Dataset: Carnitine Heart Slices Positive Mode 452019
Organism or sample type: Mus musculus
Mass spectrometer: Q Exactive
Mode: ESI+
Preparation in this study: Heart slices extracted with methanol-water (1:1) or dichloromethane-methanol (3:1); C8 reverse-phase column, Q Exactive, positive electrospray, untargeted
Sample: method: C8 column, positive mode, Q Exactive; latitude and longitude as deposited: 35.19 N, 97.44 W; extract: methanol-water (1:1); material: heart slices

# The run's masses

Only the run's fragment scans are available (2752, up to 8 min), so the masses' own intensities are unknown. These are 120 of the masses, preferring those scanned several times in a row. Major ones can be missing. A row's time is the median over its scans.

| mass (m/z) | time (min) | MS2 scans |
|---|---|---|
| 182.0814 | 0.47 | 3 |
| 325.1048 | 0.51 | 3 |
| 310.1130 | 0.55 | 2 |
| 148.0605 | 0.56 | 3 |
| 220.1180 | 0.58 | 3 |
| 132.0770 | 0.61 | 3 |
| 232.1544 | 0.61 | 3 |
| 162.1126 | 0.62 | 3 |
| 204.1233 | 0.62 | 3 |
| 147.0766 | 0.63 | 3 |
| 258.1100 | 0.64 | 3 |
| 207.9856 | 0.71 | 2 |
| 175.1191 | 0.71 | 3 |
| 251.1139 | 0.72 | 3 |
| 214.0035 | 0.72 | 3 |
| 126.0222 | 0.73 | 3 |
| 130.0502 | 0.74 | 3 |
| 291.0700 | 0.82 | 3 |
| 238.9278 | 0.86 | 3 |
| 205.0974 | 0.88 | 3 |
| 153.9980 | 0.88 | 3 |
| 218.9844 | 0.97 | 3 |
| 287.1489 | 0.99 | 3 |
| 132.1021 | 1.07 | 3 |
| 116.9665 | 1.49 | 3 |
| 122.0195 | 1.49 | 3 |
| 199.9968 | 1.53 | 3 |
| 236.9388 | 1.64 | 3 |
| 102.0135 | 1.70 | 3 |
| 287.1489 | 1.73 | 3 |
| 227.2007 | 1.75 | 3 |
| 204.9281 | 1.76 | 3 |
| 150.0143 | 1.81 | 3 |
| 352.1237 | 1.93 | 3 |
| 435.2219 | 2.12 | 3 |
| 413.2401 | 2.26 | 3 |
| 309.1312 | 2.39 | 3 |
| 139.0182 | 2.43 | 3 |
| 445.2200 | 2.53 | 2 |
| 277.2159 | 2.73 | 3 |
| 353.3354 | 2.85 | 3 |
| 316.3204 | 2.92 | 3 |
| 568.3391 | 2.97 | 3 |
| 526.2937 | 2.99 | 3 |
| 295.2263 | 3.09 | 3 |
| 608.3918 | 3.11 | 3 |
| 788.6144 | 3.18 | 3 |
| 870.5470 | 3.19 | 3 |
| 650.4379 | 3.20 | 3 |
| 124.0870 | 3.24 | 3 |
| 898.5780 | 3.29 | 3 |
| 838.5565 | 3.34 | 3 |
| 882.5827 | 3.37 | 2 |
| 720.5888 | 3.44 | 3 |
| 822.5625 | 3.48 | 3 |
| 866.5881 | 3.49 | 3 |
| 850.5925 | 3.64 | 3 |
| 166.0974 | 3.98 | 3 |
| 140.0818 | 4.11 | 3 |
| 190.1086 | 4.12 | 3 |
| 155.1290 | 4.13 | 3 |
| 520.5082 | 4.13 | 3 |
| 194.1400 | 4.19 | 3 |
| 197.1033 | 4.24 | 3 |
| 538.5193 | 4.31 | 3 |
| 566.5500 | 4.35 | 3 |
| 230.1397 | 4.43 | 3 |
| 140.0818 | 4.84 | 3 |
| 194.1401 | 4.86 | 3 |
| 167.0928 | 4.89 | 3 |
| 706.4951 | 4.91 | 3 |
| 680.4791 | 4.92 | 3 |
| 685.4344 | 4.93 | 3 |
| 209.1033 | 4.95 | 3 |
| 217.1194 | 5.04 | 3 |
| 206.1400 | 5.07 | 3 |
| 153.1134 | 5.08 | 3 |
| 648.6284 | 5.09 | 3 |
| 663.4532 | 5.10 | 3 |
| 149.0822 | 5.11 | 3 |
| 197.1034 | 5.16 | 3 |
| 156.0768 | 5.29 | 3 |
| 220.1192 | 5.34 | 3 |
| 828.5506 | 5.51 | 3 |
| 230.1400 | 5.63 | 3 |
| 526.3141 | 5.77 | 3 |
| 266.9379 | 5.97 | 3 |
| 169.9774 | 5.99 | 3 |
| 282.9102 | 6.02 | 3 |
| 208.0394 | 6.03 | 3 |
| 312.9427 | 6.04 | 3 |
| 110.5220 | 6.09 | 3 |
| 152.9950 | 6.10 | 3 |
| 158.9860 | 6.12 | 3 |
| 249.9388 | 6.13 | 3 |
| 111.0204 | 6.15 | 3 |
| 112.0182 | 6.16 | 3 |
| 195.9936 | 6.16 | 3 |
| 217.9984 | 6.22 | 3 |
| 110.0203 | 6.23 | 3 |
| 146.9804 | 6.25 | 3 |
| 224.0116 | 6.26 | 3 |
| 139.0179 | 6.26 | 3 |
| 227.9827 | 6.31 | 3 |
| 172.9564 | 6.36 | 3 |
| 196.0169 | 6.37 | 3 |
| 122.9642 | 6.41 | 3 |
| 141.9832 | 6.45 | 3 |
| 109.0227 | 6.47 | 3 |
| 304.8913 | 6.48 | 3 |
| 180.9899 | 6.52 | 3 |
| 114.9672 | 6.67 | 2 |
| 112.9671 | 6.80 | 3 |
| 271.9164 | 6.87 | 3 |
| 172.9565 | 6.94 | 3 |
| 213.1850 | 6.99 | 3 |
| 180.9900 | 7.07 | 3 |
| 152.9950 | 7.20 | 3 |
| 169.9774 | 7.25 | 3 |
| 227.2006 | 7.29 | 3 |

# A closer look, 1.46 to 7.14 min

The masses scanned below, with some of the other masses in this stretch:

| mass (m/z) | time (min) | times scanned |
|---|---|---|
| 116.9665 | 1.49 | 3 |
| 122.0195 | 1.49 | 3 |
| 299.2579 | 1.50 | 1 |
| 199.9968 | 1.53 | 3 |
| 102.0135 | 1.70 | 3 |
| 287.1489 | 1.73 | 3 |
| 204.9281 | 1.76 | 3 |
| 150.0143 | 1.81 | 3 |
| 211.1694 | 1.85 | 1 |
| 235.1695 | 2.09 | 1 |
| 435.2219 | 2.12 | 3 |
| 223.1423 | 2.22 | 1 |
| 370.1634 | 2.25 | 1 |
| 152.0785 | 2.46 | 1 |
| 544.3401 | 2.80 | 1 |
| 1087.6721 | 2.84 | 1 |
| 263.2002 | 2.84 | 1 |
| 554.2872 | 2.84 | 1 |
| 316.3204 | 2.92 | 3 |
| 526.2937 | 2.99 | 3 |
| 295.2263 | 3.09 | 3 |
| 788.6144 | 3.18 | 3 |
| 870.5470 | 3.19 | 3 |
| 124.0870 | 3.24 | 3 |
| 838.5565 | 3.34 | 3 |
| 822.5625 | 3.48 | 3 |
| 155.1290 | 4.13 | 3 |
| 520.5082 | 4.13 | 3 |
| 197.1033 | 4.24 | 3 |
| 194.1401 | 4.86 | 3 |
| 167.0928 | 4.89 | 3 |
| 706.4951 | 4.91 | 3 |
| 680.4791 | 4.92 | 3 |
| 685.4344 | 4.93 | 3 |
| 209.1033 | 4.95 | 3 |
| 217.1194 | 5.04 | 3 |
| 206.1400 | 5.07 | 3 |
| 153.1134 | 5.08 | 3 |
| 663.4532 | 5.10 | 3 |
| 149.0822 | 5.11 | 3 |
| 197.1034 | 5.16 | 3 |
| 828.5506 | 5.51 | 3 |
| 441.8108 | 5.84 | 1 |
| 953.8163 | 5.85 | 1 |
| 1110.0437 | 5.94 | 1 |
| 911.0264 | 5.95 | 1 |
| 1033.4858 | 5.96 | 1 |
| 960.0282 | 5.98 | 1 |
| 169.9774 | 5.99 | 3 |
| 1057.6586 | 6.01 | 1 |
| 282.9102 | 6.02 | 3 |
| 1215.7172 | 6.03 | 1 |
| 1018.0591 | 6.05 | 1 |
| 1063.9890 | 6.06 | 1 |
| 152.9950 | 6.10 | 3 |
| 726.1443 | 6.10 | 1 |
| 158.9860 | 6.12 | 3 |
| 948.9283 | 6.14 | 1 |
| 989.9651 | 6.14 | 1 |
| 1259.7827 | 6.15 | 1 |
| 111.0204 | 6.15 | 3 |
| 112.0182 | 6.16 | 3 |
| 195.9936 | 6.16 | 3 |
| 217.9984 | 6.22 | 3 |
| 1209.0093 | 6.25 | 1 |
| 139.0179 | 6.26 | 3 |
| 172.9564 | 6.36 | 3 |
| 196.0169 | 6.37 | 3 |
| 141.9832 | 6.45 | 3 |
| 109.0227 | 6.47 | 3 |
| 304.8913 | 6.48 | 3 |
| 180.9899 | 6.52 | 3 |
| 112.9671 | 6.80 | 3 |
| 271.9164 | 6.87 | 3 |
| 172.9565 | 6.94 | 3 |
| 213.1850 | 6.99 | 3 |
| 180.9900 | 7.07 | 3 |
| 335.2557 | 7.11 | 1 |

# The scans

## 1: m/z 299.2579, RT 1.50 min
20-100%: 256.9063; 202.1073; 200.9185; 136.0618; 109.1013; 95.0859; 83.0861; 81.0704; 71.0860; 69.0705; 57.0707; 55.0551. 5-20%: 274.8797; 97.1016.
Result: Composition C18H35O3+; not identified further. Estimated probability 0.99.
Assigned peaks:
- 109.1013 = C8H13+
- 97.1016 = C7H13+
- 95.0859 = C7H11+
- 83.0861 = C6H11+
- 81.0704 = C6H9+
- 71.0860 = C5H11+
- 69.0705 = C5H9+
- 57.0707 = C4H9+
- 55.0551 = C4H7+

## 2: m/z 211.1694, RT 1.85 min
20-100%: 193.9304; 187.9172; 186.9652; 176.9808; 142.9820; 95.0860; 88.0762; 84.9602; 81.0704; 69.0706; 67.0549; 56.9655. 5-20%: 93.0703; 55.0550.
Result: Small ions: 95.0860 C7H11+, 93.0703 C7H9+, 81.0704 C6H9+, 69.0706 C5H9+, 67.0549 C5H7+, 55.0550 C4H7+.

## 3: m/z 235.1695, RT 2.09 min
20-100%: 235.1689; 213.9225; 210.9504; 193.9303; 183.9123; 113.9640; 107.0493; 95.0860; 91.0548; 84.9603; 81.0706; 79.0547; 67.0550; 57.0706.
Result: Small ions: 95.0860 C7H11+, 91.0548 C7H7+, 81.0706 C6H9+, 79.0547 C6H7+, 67.0550 C5H7+, 57.0706 C4H9+.

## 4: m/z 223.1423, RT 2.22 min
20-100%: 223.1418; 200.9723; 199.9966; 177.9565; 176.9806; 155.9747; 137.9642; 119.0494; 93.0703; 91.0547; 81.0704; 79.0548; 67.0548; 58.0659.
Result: Small ions: 81.0704 C6H9+, 67.0548 C5H7+, 58.0659 C3H8N+.

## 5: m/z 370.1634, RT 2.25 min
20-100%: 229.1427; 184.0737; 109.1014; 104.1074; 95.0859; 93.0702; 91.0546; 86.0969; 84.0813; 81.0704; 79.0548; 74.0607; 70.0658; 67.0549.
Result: Tentative composition C14H29NO8P+. This scan alone may not settle the call. Estimated probability 0.86.
Assigned peaks:
- 184.0737 = C5H15NO4P+
- 109.1014 = C8H13+
- 104.1074 = C5H14NO+
- 95.0859 = C7H11+
- 93.0702 = C7H9+
- 91.0546 = C7H7+
- 86.0969 = C5H12N+
- 84.0813 = C5H10N+
- 81.0704 = C6H9+
- 79.0548 = C6H7+
- 74.0607 = C3H8NO+
- 70.0658 = C4H8N+
- 67.0549 = C5H7+

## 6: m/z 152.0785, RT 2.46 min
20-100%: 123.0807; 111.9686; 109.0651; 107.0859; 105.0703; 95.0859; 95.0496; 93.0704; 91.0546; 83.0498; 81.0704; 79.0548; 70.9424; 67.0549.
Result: Tentative composition C9H11O2+. The selected precursor is its M+1 isotope peak. Estimated probability 0.86.

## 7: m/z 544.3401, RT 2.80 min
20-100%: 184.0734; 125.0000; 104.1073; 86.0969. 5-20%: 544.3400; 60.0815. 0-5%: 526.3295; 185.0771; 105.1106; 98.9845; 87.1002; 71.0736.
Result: Level 3: LPC 20:4 | C28H50NO7P | [M+H]+.
Assigned peaks:
- 544.3400 = precursor
- 184.0734 = C5H15NO4P+
- 125.0000 = C2H6O4P+
- 104.1073 = C5H14NO+
- 86.0969 = C5H12N+
- 60.0815 = C3H10N+

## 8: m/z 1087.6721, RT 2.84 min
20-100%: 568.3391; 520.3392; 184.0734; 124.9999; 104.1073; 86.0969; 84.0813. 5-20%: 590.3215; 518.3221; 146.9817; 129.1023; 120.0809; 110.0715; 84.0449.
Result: Elutes with scan 7, and together they fit one molecule, C28H50NO7P, as [M+H]+ there and [2M+H]+ here. Tentatively the lipid LPC 20:4 (C28H50NO7P, [2M+H]+). This ion alone may not settle the call. Estimated probability 0.56.
Assigned peaks:
- 184.0734 = C5H15NO4P+
- 129.1023 = C6H13N2O+
- 124.9999 = C2H6O4P+
- 120.0809 = C8H10N+
- 104.1073 = C5H14NO+
- 86.0969 = C5H12N+
- 84.0813 = C5H10N+
- 84.0449 = C4H6NO+

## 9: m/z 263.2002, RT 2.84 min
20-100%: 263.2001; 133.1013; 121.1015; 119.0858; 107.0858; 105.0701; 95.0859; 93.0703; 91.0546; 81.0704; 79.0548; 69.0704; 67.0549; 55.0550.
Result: Tentatively the lipid FA 17:3;O (C17H28O3, [M+H-H2O]+). Estimated probability 0.68.
Assigned peaks:
- 263.2001 = precursor
- 133.1013 = C10H13+
- 121.1015 = C9H13+
- 119.0858 = C9H11+
- 107.0858 = C8H11+
- 105.0701 = C8H9+
- 95.0859 = C7H11+
- 93.0703 = C7H9+
- 91.0546 = C7H7+
- 81.0704 = C6H9+
- 79.0548 = C6H7+
- 69.0704 = C5H9+
- 67.0549 = C5H7+
- 55.0550 = C4H7+

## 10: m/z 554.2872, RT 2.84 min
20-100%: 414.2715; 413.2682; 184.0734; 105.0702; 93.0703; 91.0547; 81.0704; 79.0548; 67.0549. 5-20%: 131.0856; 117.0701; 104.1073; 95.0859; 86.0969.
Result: Neutral losses: C2H8NO4P to 413.2682. Small ions: 131.0856 C10H11+, 117.0701 C9H9+, 105.0702 C8H9+, 104.1073 C5H14NO+, 95.0859 C7H11+, 93.0703 C7H9+, 91.0547 C7H7+, 86.0969 C5H12N+, 81.0704 C6H9+, 79.0548 C6H7+, 67.0549 C5H7+. Formula candidates: C28H45NO8P+, score 0.39. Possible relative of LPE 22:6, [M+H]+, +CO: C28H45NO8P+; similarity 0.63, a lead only.

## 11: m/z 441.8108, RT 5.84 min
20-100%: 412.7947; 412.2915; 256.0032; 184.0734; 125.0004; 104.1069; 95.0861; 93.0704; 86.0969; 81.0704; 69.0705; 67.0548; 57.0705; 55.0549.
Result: Small ions: 104.1069 C5H14NO+, 95.0861 C7H11+, 93.0704 C7H9+, 86.0969 C5H12N+, 81.0704 C6H9+, 69.0705 C5H9+, 67.0548 C5H7+, 57.0705 C4H9+, 55.0549 C4H7+.

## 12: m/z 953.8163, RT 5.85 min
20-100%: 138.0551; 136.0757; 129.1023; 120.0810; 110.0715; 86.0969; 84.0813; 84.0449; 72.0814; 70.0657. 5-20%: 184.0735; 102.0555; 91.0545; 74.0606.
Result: Small ions: 120.0810 C8H10N+, 110.0715 C5H8N3+, 102.0555 C4H8NO2+, 91.0545 C7H7+, 86.0969 C5H12N+, 84.0813 C5H10N+, 84.0449 C4H6NO+, 74.0606 C3H8NO+, 72.0814 C4H10N+, 70.0657 C4H8N+.

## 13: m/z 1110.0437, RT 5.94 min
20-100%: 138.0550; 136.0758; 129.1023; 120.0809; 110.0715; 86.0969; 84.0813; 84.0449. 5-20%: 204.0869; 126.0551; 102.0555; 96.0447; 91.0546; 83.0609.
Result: Small ions: 120.0809 C8H10N+, 110.0715 C5H8N3+, 102.0555 C4H8NO2+, 96.0447 C5H6NO+, 91.0546 C7H7+, 86.0969 C5H12N+, 84.0813 C5H10N+, 84.0449 C4H6NO+, 83.0609 C4H7N2+.

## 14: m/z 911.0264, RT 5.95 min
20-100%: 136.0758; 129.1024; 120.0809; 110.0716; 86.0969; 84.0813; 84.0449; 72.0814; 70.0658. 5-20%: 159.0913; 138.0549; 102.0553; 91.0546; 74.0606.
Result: Small ions: 120.0809 C8H10N+, 110.0716 C5H8N3+, 102.0553 C4H8NO2+, 91.0546 C7H7+, 86.0969 C5H12N+, 84.0813 C5H10N+, 84.0449 C4H6NO+, 74.0606 C3H8NO+, 72.0814 C4H10N+, 70.0658 C4H8N+.

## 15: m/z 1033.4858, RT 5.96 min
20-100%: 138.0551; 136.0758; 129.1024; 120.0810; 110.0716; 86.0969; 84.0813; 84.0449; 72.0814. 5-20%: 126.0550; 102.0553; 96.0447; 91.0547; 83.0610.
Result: Small ions: 120.0810 C8H10N+, 110.0716 C5H8N3+, 102.0553 C4H8NO2+, 96.0447 C5H6NO+, 91.0547 C7H7+, 86.0969 C5H12N+, 84.0813 C5H10N+, 84.0449 C4H6NO+, 83.0610 C4H7N2+, 72.0814 C4H10N+.

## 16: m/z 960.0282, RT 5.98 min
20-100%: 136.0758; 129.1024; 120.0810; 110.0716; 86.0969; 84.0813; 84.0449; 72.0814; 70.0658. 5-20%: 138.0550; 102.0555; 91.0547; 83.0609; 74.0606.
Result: Small ions: 120.0810 C8H10N+, 110.0716 C5H8N3+, 102.0555 C4H8NO2+, 91.0547 C7H7+, 86.0969 C5H12N+, 84.0813 C5H10N+, 84.0449 C4H6NO+, 83.0609 C4H7N2+, 74.0606 C3H8NO+, 72.0814 C4H10N+, 70.0658 C4H8N+.

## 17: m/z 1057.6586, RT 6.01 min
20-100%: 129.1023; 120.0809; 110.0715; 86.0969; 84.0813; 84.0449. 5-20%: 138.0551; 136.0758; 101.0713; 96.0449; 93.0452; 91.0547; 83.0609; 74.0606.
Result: Small ions: 120.0809 C8H10N+, 110.0715 C5H8N3+, 101.0713 C4H9N2O+, 96.0449 C5H6NO+, 93.0452 C5H5N2+, 91.0547 C7H7+, 86.0969 C5H12N+, 84.0813 C5H10N+, 84.0449 C4H6NO+, 83.0609 C4H7N2+, 74.0606 C3H8NO+.

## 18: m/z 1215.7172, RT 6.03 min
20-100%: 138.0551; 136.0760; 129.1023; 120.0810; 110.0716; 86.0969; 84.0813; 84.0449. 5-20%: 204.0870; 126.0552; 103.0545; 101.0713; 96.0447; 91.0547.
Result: Small ions: 120.0810 C8H10N+, 110.0716 C5H8N3+, 103.0545 C8H7+, 101.0713 C4H9N2O+, 96.0447 C5H6NO+, 91.0547 C7H7+, 86.0969 C5H12N+, 84.0813 C5H10N+, 84.0449 C4H6NO+.

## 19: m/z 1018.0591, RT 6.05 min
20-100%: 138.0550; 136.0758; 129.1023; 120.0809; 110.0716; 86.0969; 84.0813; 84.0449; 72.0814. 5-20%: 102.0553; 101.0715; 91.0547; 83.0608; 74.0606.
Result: Small ions: 120.0809 C8H10N+, 110.0716 C5H8N3+, 102.0553 C4H8NO2+, 101.0715 C4H9N2O+, 91.0547 C7H7+, 86.0969 C5H12N+, 84.0813 C5H10N+, 84.0449 C4H6NO+, 83.0608 C4H7N2+, 74.0606 C3H8NO+, 72.0814 C4H10N+.

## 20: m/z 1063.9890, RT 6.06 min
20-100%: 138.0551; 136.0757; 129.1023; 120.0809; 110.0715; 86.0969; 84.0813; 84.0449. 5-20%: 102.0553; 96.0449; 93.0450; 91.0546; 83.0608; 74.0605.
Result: Small ions: 120.0809 C8H10N+, 110.0715 C5H8N3+, 102.0553 C4H8NO2+, 96.0449 C5H6NO+, 93.0450 C5H5N2+, 91.0546 C7H7+, 86.0969 C5H12N+, 84.0813 C5H10N+, 84.0449 C4H6NO+, 83.0608 C4H7N2+, 74.0605 C3H8NO+.

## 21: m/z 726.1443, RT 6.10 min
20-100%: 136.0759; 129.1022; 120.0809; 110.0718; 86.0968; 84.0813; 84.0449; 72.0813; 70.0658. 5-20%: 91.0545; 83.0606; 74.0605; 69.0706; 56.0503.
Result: Small ions: 120.0809 C8H10N+, 91.0545 C7H7+, 86.0968 C5H12N+, 84.0813 C5H10N+, 84.0449 C4H6NO+, 83.0606 C4H7N2+, 74.0605 C3H8NO+, 72.0813 C4H10N+, 70.0658 C4H8N+, 69.0706 C5H9+, 56.0503 C3H6N+.

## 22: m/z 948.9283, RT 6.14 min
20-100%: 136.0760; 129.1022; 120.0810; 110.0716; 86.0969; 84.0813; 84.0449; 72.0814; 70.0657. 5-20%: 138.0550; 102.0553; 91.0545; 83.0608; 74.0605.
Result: Small ions: 136.0760 C8H10NO+, 120.0810 C8H10N+, 110.0716 C5H8N3+, 102.0553 C4H8NO2+, 91.0545 C7H7+, 86.0969 C5H12N+, 84.0813 C5H10N+, 84.0449 C4H6NO+, 83.0608 C4H7N2+, 74.0605 C3H8NO+, 72.0814 C4H10N+, 70.0657 C4H8N+.

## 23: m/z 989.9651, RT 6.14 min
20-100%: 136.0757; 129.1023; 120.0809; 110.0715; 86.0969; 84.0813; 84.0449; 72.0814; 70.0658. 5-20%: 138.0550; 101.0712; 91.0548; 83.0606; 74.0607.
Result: Small ions: 120.0809 C8H10N+, 110.0715 C5H8N3+, 101.0712 C4H9N2O+, 91.0548 C7H7+, 86.0969 C5H12N+, 84.0813 C5H10N+, 84.0449 C4H6NO+, 83.0606 C4H7N2+, 74.0607 C3H8NO+, 72.0814 C4H10N+, 70.0658 C4H8N+.

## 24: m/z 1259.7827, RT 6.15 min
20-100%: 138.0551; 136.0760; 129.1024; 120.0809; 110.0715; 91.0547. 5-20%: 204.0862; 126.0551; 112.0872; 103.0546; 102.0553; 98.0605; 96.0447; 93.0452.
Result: Small ions: 120.0809 C8H10N+, 112.0872 C5H10N3+, 110.0715 C5H8N3+, 103.0546 C8H7+, 102.0553 C4H8NO2+, 98.0605 C5H8NO+, 96.0447 C5H6NO+, 93.0452 C5H5N2+, 91.0547 C7H7+.

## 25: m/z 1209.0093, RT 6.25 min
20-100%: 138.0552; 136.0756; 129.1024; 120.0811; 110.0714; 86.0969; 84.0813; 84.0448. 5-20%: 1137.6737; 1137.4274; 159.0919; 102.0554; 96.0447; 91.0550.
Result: Small ions: 159.0919 C10H11N2+, 120.0811 C8H10N+, 110.0714 C5H8N3+, 102.0554 C4H8NO2+, 96.0447 C5H6NO+, 91.0550 C7H7+, 86.0969 C5H12N+, 84.0813 C5H10N+, 84.0448 C4H6NO+.

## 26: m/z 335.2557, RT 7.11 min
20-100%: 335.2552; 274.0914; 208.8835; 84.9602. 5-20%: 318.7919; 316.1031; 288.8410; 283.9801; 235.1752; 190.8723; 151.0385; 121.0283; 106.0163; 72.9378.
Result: Composition C19H36NaO3+; not identified further. This ion alone may not settle the call.

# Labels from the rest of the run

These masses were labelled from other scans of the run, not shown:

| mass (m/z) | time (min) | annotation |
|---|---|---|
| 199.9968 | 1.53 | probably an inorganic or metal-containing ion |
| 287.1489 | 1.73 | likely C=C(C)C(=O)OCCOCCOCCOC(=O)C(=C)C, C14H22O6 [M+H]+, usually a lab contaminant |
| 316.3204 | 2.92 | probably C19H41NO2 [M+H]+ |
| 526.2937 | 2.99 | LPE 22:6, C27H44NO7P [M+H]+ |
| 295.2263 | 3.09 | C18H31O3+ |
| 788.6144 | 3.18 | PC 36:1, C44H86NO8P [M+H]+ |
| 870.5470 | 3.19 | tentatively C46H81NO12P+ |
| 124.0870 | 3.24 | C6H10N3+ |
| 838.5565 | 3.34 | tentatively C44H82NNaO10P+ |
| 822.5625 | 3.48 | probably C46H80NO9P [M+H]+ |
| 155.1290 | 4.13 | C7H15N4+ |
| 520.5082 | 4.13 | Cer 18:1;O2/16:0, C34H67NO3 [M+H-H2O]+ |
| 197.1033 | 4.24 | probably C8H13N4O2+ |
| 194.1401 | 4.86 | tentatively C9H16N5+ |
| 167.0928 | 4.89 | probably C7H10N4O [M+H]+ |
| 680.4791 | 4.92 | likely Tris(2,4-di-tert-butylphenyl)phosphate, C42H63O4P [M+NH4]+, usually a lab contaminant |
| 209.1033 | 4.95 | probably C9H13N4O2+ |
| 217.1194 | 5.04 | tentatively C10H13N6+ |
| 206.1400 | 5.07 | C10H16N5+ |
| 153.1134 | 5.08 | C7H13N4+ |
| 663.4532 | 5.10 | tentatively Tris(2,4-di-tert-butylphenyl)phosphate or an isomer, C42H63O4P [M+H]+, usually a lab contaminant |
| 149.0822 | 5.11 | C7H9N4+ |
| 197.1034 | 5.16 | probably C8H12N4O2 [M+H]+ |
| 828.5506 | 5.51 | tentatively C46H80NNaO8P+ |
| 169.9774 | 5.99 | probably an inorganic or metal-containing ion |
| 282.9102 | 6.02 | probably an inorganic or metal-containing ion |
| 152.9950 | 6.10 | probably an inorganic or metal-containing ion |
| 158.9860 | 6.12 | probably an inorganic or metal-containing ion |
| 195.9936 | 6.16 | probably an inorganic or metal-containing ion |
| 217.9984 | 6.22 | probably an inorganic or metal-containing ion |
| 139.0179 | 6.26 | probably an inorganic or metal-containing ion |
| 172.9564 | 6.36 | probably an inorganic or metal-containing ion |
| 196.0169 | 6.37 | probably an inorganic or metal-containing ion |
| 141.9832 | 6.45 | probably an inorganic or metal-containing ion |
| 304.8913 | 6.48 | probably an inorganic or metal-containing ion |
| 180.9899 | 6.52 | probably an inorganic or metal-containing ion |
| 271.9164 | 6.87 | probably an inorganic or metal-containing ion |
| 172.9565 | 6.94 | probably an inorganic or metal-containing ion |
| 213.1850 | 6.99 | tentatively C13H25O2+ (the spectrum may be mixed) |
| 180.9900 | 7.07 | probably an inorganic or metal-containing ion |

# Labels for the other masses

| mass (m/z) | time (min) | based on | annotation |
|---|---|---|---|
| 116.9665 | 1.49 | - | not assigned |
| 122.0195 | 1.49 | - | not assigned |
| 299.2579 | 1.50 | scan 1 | C18H35O3+ |
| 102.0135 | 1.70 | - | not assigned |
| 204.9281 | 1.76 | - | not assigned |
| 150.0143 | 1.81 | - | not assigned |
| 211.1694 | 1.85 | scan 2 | not assigned |
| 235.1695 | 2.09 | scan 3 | not assigned |
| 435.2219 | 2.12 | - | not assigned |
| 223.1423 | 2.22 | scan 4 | not assigned |
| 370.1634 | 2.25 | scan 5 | tentatively C14H29NO8P+ |
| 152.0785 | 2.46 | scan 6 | perhaps an isotope peak of C9H11O2+ |
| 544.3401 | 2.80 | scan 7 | LPC 20:4, C28H50NO7P [M+H]+ |
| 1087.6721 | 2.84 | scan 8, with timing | probably [2M+H]+ of the molecule that gives 544.3401 (LPC 20:4) |
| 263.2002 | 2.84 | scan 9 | tentatively FA 17:3;O, C17H28O3 [M+H-H2O]+ |
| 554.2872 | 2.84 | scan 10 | not assigned |
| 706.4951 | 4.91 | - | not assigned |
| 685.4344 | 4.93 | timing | probably [M+Na]+ of the molecule that gives 680.4791 (likely Tris(2,4-di-tert-butylphenyl)phosphate), usually a lab contaminant |
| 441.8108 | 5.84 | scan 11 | not assigned |
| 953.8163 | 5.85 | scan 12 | not assigned |
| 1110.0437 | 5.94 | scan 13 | not assigned |
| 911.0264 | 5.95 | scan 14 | not assigned |
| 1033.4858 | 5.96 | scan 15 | not assigned |
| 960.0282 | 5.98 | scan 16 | not assigned |
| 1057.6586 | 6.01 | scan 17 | not assigned |
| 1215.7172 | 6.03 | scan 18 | not assigned |
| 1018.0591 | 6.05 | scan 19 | not assigned |
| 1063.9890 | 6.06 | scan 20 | not assigned |
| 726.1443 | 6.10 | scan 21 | not assigned |
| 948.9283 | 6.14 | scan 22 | not assigned |
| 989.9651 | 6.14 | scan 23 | not assigned |
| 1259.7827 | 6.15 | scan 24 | not assigned |
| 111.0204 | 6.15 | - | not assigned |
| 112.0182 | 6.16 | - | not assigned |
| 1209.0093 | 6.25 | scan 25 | not assigned |
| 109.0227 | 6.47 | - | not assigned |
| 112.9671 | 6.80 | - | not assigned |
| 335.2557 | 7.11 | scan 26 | probably C19H36NaO3+ |

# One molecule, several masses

- At 2.80 min, 2 masses probably come from one molecule, LPC 20:4 (C28H50NO7P): 544.3401 [M+H]+ and 1087.6721 [2M+H]+.
- At 4.92 min, 2 masses probably come from one molecule, likely Tris(2,4-di-tert-butylphenyl)phosphate (C42H63O4P), usually a lab contaminant: 680.4791 [M+NH4]+ and 685.4344 [M+Na]+.